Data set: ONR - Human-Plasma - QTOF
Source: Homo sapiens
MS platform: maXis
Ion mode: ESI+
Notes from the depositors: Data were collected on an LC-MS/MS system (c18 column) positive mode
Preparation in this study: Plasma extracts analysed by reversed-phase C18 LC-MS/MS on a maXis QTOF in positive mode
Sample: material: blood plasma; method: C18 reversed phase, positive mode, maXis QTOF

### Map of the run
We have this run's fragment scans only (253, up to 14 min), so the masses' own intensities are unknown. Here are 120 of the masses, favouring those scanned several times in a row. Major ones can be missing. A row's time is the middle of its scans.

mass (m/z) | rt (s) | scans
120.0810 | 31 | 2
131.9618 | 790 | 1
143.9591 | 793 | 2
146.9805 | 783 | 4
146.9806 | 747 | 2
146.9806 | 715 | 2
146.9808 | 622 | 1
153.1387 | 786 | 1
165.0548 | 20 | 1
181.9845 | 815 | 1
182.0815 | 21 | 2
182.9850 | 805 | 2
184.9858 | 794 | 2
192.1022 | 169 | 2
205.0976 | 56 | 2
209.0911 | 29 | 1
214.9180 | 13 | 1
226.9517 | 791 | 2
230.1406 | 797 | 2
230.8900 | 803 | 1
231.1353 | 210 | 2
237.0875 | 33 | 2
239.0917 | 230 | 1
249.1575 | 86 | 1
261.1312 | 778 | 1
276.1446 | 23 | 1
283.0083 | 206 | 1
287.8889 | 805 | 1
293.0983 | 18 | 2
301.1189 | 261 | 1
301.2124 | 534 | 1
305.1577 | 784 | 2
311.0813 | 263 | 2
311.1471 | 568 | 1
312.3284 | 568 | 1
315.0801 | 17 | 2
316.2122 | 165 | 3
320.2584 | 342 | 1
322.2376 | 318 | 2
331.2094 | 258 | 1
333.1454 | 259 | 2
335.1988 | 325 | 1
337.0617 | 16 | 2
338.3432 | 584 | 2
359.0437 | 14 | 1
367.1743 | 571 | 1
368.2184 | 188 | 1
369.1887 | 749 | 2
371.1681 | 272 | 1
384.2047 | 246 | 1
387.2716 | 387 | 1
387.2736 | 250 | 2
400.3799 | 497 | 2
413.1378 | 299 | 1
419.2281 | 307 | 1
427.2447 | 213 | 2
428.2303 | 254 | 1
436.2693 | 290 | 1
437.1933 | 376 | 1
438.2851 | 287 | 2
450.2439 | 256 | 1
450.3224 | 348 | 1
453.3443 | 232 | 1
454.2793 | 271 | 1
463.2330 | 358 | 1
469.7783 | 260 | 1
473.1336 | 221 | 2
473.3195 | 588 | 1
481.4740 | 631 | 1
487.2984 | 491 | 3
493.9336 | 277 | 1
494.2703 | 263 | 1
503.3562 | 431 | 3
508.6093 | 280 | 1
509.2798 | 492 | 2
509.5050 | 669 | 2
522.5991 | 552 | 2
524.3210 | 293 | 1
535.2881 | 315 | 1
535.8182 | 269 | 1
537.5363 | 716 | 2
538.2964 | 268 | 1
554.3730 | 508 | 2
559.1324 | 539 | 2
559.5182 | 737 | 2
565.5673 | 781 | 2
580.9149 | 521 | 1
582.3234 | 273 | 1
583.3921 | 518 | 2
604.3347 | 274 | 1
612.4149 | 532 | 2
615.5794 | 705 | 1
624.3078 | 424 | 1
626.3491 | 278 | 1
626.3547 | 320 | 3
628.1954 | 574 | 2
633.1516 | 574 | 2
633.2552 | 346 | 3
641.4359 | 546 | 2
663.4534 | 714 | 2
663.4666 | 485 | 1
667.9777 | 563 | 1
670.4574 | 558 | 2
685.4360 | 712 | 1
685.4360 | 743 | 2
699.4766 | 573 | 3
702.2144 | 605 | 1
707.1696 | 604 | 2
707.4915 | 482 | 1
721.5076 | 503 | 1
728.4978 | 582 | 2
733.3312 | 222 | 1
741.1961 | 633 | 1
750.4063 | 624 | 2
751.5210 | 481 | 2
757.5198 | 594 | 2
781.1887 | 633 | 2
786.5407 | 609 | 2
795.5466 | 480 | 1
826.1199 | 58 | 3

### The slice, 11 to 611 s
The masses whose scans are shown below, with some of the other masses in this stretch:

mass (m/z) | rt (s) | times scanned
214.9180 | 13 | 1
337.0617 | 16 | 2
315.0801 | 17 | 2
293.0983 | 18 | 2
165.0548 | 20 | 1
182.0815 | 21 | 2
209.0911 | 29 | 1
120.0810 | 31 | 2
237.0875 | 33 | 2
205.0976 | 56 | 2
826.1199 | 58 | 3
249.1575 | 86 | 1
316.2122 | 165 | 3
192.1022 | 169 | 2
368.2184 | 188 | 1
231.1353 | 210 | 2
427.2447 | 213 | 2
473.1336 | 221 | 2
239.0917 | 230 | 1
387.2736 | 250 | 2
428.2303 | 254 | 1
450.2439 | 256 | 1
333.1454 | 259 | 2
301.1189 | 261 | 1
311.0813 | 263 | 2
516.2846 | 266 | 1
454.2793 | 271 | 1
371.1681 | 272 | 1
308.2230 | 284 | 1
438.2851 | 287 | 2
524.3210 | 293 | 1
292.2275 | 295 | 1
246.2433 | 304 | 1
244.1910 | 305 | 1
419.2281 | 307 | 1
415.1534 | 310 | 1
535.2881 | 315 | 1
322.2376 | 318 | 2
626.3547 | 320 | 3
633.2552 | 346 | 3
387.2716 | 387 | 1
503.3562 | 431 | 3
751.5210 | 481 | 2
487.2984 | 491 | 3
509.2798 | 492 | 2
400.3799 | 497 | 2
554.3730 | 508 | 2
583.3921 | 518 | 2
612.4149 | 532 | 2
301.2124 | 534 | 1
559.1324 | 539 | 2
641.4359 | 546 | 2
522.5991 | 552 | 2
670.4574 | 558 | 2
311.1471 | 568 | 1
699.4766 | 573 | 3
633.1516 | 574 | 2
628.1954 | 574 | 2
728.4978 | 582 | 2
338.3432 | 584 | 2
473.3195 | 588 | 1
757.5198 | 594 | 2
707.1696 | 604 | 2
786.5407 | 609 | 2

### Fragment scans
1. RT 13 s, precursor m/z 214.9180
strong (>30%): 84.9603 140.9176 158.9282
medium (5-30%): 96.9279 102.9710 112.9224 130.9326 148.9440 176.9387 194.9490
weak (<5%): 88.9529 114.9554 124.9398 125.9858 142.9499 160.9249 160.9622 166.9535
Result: Likely inorganic or metal-containing ion. (p = 0.80)

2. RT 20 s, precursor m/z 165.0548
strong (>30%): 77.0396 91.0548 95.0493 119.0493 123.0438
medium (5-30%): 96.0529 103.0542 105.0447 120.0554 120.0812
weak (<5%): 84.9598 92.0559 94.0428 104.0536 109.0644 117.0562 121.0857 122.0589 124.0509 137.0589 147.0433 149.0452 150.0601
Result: Composition C9H9O3+; not identified further. This scan alone may not settle the call. (p = 0.98).
Assigned peaks:
- m/z 77.0396 C6H5+
- m/z 91.0548 C7H7+
- m/z 95.0493 C6H7O+
- m/z 103.0542 C8H7+
- m/z 109.0644 C7H9O+
- m/z 119.0493 C8H7O+
- m/z 123.0438 C7H7O2+

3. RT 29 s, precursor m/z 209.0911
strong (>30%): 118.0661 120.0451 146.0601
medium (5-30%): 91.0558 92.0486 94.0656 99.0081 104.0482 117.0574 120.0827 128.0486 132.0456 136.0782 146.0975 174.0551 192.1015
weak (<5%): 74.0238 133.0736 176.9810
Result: Precursor loses H2O + NH3 to 174.0551. By mass alone: 99.0081 C4H3O3+, 94.0656 C6H8N+.

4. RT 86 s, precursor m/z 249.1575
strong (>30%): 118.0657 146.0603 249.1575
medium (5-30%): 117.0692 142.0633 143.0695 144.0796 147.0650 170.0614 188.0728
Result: Composition C12H22N2NaO2+; not identified further. This ion alone may not settle the call.

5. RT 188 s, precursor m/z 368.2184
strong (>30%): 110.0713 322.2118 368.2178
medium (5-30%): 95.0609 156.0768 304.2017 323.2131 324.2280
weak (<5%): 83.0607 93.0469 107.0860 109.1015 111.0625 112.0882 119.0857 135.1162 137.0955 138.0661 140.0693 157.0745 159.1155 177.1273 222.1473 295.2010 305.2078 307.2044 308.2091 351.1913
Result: C18H30N3O5+; most likely C18H29N3O5 as [M+H]+. No structure assigned. (p = 0.91).
Candidates for C18H29N3O5 [M+H]+, with the chance of each:
- 21% O=C(O)CCCCCCCCCCC(=O)NC(Cc1cnc[nH]1)C(=O)O (in silico)
- 79% none of these
Assigned peaks:
- m/z 95.0609 C5H7N2+
- m/z 110.0713 C5H8N3+
- m/z 135.1162 C10H15+
- m/z 137.0955 C9H13O+
- m/z 156.0768 C6H10N3O2+
- m/z 304.2017 C17H26N3O2+
- m/z 324.2280 C17H30N3O3+
- m/z 368.2178 C18H30N3O5+ (precursor)

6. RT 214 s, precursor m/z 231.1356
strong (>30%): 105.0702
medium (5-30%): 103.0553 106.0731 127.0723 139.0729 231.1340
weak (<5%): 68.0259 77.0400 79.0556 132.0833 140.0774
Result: C11H15N6+; most likely C11H14N6 as [M+H]+. No structure assigned. (p = 0.79).
Candidates for C11H14N6 [M+H]+, with the chance of each:
- 50% 2-N-[(2-methylphenyl)methyl]-1,3,5-triazine-2,4,6-triamine, Cc1ccccc1CNc1nc(N)nc(N)n1
- 4% 2-N-[(4-methylphenyl)methyl]-1,3,5-triazine-2,4,6-triamine, Cc1ccc(CNc2nc(N)nc(N)n2)cc1
- 46% none of these

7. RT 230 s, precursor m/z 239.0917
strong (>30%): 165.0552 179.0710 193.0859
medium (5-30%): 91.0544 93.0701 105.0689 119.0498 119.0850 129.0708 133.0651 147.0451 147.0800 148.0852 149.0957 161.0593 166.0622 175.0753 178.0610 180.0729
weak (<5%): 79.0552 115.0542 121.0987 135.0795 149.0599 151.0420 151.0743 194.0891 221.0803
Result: C12H15O5+; most likely C12H14O5 as [M+H]+. No structure assigned. (p = 0.78).
Candidates for C12H14O5 [M+H]+, with the chance of each:
- 35% 3-carboxy-4-methyl-5-propylene-2-furanpropanoic acid, CC=Cc1oc(CCC(=O)O)c(C(=O)O)c1C
- 5% 3,4-dimethyl-5-carboxyethyl-2-furanacrylic acid, Cc1c(C=CC(=O)O)oc(CCC(=O)O)c1C
- 60% none of these
Assigned peaks:
- m/z 79.0552 C6H7+
- m/z 91.0544 C7H7+
- m/z 93.0701 C7H9+
- m/z 119.0498 C8H7O+
- m/z 119.0850 C9H11+
- m/z 129.0708 C10H9+
- m/z 133.0651 C9H9O+
- m/z 147.0451 C9H7O2+
- m/z 147.0800 C10H11O+
- m/z 149.0957 C10H13O+
- m/z 161.0593 C10H9O2+
- m/z 165.0552 C9H9O3+
- m/z 175.0753 C11H11O2+
- m/z 179.0710 C10H11O3+
- m/z 193.0859 C11H13O3+
- m/z 221.0803 C12H13O4+

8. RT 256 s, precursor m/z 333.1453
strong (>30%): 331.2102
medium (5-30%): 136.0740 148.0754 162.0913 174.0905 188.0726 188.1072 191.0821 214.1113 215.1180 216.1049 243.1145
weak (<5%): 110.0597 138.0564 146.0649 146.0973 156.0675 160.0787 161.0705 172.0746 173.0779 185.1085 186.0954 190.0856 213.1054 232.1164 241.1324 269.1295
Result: Probably not a sample metabolite as such: calcium adduct ion, CaC11H25N4O5+. (p = 0.53)

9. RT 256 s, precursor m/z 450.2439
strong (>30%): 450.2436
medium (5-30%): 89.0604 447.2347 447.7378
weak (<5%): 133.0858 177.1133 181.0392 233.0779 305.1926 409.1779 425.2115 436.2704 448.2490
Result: By mass alone: 133.0858 C6H13O3+, 89.0604 C4H9O2+. Possible markers: 133.0858 (polyethylene glycol unit), 89.0604 (polyethylene glycol unit).

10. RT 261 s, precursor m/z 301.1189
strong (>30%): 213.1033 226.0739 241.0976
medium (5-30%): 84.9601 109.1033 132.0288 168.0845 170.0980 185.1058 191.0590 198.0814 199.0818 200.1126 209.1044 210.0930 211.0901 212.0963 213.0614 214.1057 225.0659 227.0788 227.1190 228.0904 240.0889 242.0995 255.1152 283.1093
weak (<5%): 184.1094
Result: C16H17N2O4+; most likely C16H16N2O4 as [M+H]+. No structure assigned. (p = 0.76).
Assigned peaks:
- m/z 132.0288 C4H6NO4+
- m/z 213.1033 C13H13N2O+
- m/z 225.0659 C13H9N2O2+
- m/z 226.0739 C13H10N2O2+•
- m/z 227.1190 C14H15N2O+
- m/z 240.0889 C14H12N2O2+•
- m/z 241.0976 C14H13N2O2+
- m/z 283.1093 C16H15N2O3+

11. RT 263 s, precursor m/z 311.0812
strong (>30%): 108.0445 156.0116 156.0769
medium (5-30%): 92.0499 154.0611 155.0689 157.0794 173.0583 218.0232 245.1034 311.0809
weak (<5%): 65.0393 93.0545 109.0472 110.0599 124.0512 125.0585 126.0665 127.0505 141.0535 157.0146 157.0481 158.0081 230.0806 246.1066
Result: [M+H]+ of C12H14N4O4S, probably Sulfadimethoxine, COc1cc(NS(=O)(=O)c2ccc(N)cc2)nc(OC)n1. (p = 0.79).
Candidates for C12H14N4O4S [M+H]+, with the chance of each:
- 79% Sulfadimethoxine, COc1cc(NS(=O)(=O)c2ccc(N)cc2)nc(OC)n1
- 9% sulphamoprine, COc1cc(OC)nc(NS(=O)(=O)c2ccc(N)cc2)n1
- 5% Sulfadoxine, COc1ncnc(NS(=O)(=O)c2ccc(N)cc2)c1OC
- 7% none of these
Assigned peaks:
- m/z 92.0499 C6H6N+ (piece *c1ccc(N)cc1)
- m/z 108.0445 C6H6NO+
- m/z 154.0611 C6H8N3O2+ (piece *Nc1cc(OC)nc(OC)n1)
- m/z 156.0116 C6H6NO2S+ (piece *S(=O)(=O)c1ccc(N)cc1)
- m/z 156.0769 C6H10N3O2+ (piece *Nc1cc(OC)nc(OC)n1)
- m/z 218.0232 C6H8N3O4S+ (piece *S(=O)(=O)Nc1cc(OC)nc(OC)n1)
- m/z 245.1034 C12H13N4O2+
- m/z 311.0809 C12H15N4O4S+ (precursor)

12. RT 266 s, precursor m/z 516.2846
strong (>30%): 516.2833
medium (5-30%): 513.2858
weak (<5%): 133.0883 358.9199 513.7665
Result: Best ion formula, uncertain: C22H46NO10S+. This scan alone may not settle the call.

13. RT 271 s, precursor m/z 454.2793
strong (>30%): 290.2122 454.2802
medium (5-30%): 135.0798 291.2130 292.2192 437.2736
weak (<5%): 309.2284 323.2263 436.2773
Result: C24H40NO7+; most likely C24H39NO7 as [M+H]+. No structure assigned. (p = 0.84).
Assigned peaks:
- m/z 135.0798 C9H11O+
- m/z 290.2122 C18H28NO2+
- m/z 309.2284 C15H33O6+
- m/z 454.2802 C24H40NO7+ (precursor)

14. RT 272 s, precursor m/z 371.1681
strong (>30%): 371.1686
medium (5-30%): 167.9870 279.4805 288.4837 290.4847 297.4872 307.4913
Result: Best ion formula, uncertain: C16H28NaO8+. This ion alone may not settle the call.

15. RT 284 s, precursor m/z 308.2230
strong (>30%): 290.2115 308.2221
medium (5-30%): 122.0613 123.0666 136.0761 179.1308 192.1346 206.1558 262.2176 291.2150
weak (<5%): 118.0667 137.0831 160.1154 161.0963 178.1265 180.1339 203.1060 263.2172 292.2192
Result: C18H30NO3+; most likely C18H29NO3 as [M+H]+. No structure assigned. This scan alone may not settle the call. (p = 0.81).
Candidates for C18H29NO3 [M+H]+, with the chance of each:
- 5% 1-hydroxy-12-(5-hydroxy-6-methylpyridin-2-yl)dodecan-6-one, Cc1nc(CCCCCCC(=O)CCCCCO)ccc1O
- 3% 12-(4-hydroxyanilino)dodecanoic acid, O=C(O)CCCCCCCCCCCNc1ccc(O)cc1
- 3% O=C(O)CC1(CN2CC3(CCCCC3)CC2=O)CCCCC1
- 89% none of these
Assigned peaks:
- m/z 136.0761 C8H10NO+
- m/z 179.1308 C11H17NO+•
- m/z 262.2176 C17H28NO+
- m/z 290.2115 C18H28NO2+
- m/z 308.2221 C18H30NO3+ (precursor)

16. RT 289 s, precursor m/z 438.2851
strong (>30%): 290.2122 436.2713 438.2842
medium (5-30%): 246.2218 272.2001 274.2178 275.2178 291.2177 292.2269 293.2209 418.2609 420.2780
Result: Best ion formula, uncertain: C24H40NO6+. This scan alone may not settle the call. (p = 0.67).
Assigned peaks:
- m/z 246.2218 C17H28N+
- m/z 274.2178 C18H28NO+
- m/z 290.2122 C18H28NO2+
- m/z 292.2269 C18H30NO2+
- m/z 438.2842 C24H40NO6+ (precursor)

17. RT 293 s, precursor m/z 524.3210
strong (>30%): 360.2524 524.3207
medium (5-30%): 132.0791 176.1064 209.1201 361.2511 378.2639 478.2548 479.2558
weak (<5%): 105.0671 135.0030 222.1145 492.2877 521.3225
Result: C28H46NO8+; most likely C28H45NO8 as [M+H]+. No structure assigned. This scan alone may not settle the call. (p = 0.82).
Assigned peaks:
- m/z 176.1064 C11H14NO+
- m/z 209.1201 C15H15N+•
- m/z 378.2639 C22H36NO4+
- m/z 524.3207 C28H46NO8+ (precursor)

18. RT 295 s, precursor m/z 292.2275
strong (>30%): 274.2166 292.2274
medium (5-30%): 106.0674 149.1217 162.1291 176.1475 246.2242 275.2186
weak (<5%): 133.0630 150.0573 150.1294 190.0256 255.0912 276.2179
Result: C18H30NO2+; most likely C18H29NO2 as [M+H]+. No structure assigned. This scan alone may not settle the call. (p = 0.89).
Assigned peaks:
- m/z 274.2166 C18H28NO+
- m/z 292.2274 C18H30NO2+ (precursor)

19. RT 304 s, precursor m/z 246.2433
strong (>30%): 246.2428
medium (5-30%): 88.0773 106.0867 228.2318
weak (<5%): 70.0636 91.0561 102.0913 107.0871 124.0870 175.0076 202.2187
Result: Composition C14H32NO2+; not identified further. This scan alone may not settle the call. (p = 0.98).
Assigned peaks:
- m/z 228.2318 C14H30NO+
- m/z 246.2428 C14H32NO2+ (precursor)

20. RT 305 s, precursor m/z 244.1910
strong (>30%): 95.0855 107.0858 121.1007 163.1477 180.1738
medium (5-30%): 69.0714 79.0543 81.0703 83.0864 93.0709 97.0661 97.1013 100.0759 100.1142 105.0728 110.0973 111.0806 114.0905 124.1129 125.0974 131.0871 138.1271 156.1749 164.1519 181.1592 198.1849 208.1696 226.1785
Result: C13H26NO3+; most likely C13H25NO3 as [M+H]+. No structure assigned. (p = 0.98).
Candidates for C13H25NO3 [M+H]+, with the chance of each:
- 14% 13-amino-13-oxotridecanoic acid, NC(=O)CCCCCCCCCCCC(=O)O (in silico)
- 86% none of these
Assigned peaks:
- m/z 79.0543 C6H7+
- m/z 81.0703 C6H9+
- m/z 83.0864 C6H11+
- m/z 93.0709 C7H9+
- m/z 95.0855 C7H11+
- m/z 97.1013 C7H13+
- m/z 100.0759 C5H10NO+
- m/z 107.0858 C8H11+
- m/z 110.0973 C7H12N+
- m/z 111.0806 C7H11O+
- m/z 121.1007 C9H13+
- m/z 124.1129 C8H14N+
- m/z 138.1271 C9H16N+
- m/z 156.1749 C10H22N+
- m/z 163.1477 C12H19+
- m/z 181.1592 C12H21O+
- m/z 198.1849 C12H24NO+
- m/z 208.1696 C13H22NO+

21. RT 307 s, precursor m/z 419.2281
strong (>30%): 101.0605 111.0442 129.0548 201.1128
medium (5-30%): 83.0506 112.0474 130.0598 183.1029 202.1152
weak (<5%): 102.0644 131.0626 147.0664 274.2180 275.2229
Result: Tentatively (AA-BD)2 linear, O=C(O)CCCCC(=O)OCCCCOC(=O)CCCCC(=O)OCCCCO (C20H34O9, [M+H]+). (p = 0.60).
Candidates for C20H34O9 [M+H]+, with the chance of each:
- 60% (AA-BD)2 linear, O=C(O)CCCCC(=O)OCCCCOC(=O)CCCCC(=O)OCCCCO
- 40% none of these
Assigned peaks:
- m/z 101.0605 C5H9O2+
- m/z 111.0442 C6H7O2+
- m/z 129.0548 C6H9O3+
- m/z 147.0664 C6H11O4+
- m/z 183.1029 C10H15O3+
- m/z 201.1128 C10H17O4+

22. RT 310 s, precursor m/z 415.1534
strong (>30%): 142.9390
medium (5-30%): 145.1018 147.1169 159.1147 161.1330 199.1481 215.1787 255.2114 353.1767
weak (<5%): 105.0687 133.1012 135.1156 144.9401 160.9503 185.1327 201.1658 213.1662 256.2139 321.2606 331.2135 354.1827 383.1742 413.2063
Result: By mass alone: 161.1330 C12H17+, 147.1169 C11H15+, 145.1018 C11H13+.

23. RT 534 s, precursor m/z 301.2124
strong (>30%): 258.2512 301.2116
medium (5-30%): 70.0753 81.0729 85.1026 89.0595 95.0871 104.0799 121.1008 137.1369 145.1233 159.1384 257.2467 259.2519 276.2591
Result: Best ion formula, uncertain: C15H29N2O4+. This spectrum alone may not be enough to confirm it.

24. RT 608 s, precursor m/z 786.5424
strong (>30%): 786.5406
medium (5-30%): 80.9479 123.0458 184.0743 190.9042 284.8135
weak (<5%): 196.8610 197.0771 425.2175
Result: Best ion formula, uncertain: C46H77NO7P+. This scan alone may not settle the call.

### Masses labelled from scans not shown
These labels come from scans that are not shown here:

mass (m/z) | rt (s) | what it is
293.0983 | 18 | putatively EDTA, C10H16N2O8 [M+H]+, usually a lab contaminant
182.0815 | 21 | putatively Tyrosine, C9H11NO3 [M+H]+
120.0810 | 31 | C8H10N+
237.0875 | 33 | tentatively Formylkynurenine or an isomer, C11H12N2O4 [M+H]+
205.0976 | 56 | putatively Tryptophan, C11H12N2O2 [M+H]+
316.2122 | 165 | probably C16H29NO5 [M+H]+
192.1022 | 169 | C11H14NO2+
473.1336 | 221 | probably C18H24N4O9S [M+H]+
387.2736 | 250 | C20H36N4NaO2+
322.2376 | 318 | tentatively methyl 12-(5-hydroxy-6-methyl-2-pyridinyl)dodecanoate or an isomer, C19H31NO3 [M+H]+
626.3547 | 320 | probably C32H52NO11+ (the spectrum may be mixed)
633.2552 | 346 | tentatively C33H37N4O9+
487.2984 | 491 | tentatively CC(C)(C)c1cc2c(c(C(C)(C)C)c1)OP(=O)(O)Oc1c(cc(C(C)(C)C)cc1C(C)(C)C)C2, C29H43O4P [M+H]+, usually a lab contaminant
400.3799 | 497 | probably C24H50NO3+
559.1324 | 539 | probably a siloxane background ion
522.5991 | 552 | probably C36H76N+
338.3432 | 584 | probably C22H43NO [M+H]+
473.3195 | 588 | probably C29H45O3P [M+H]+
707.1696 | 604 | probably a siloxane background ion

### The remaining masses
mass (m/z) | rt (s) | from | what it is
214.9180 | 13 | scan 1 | probably an inorganic or metal-containing ion
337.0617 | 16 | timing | probably [M+2Na-H]+ of the molecule that gives 293.0983 (putatively EDTA), usually a lab contaminant
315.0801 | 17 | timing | probably [M+Na]+ of the molecule that gives 293.0983 (putatively EDTA), usually a lab contaminant
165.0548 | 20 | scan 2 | probably C9H9O3+
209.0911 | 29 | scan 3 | unlabelled
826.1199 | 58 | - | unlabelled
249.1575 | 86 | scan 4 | probably C12H22N2NaO2+
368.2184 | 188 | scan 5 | probably C18H29N3O5 [M+H]+
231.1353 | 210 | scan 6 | probably C11H14N6 [M+H]+
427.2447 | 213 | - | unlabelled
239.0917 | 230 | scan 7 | probably C12H14O5 [M+H]+
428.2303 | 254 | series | probably a PEG-type polymer or detergent, in a series 44.026 Da apart in neutral mass
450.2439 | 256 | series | probably a PEG-type polymer or detergent, in a series 44.026 Da apart in neutral mass
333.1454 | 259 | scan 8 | probably a calcium adduct ion
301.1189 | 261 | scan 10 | probably C16H16N2O4 [M+H]+
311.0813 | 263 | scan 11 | likely Sulfadimethoxine, C12H14N4O4S [M+H]+, often an added standard
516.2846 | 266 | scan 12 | tentatively C22H46NO10S+, in a PEG-type series, so probably a contaminant
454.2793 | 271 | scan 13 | probably C24H39NO7 [M+H]+
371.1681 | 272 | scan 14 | tentatively C16H28NaO8+
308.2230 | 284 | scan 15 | probably C18H29NO3 [M+H]+
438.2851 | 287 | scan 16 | tentatively C24H40NO6+
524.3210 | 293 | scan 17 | probably C28H45NO8 [M+H]+
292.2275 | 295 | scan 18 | probably C18H29NO2 [M+H]+
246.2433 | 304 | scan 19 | probably C14H32NO2+
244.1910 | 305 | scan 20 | probably C13H25NO3 [M+H]+
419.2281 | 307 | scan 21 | tentatively (AA-BD)2 linear, C20H34O9 [M+H]+, usually a lab contaminant
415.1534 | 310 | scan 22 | unlabelled
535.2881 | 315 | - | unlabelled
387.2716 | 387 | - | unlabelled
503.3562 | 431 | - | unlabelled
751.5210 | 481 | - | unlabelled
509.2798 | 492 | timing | probably [M+Na]+ of the molecule that gives 487.2984 (C29H43O4P), usually a lab contaminant
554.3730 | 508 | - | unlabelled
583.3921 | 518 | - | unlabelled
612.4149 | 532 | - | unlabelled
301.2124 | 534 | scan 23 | tentatively C15H29N2O4+
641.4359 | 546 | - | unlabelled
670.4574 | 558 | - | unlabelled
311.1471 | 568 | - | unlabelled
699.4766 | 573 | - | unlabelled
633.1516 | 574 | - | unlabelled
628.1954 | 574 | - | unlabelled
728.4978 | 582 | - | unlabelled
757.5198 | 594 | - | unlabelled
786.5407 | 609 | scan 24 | tentatively C46H77NO7P+

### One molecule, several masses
- At 18 s, 3 masses probably come from one molecule, putatively EDTA (C10H16N2O8), usually a lab contaminant: 293.0983 [M+H]+, 315.0801 [M+Na]+ and 337.0617 [M+2Na-H]+.
- At 491 s, 2 masses probably come from one molecule, tentatively CC(C)(C)c1cc2c(c(C(C)(C)C)c1)OP(=O)(O)Oc1c(cc(C(C)(C)C)cc1C(C)(C)C)C2 (C29H43O4P), usually a lab contaminant: 487.2984 [M+H]+ and 509.2798 [M+Na]+.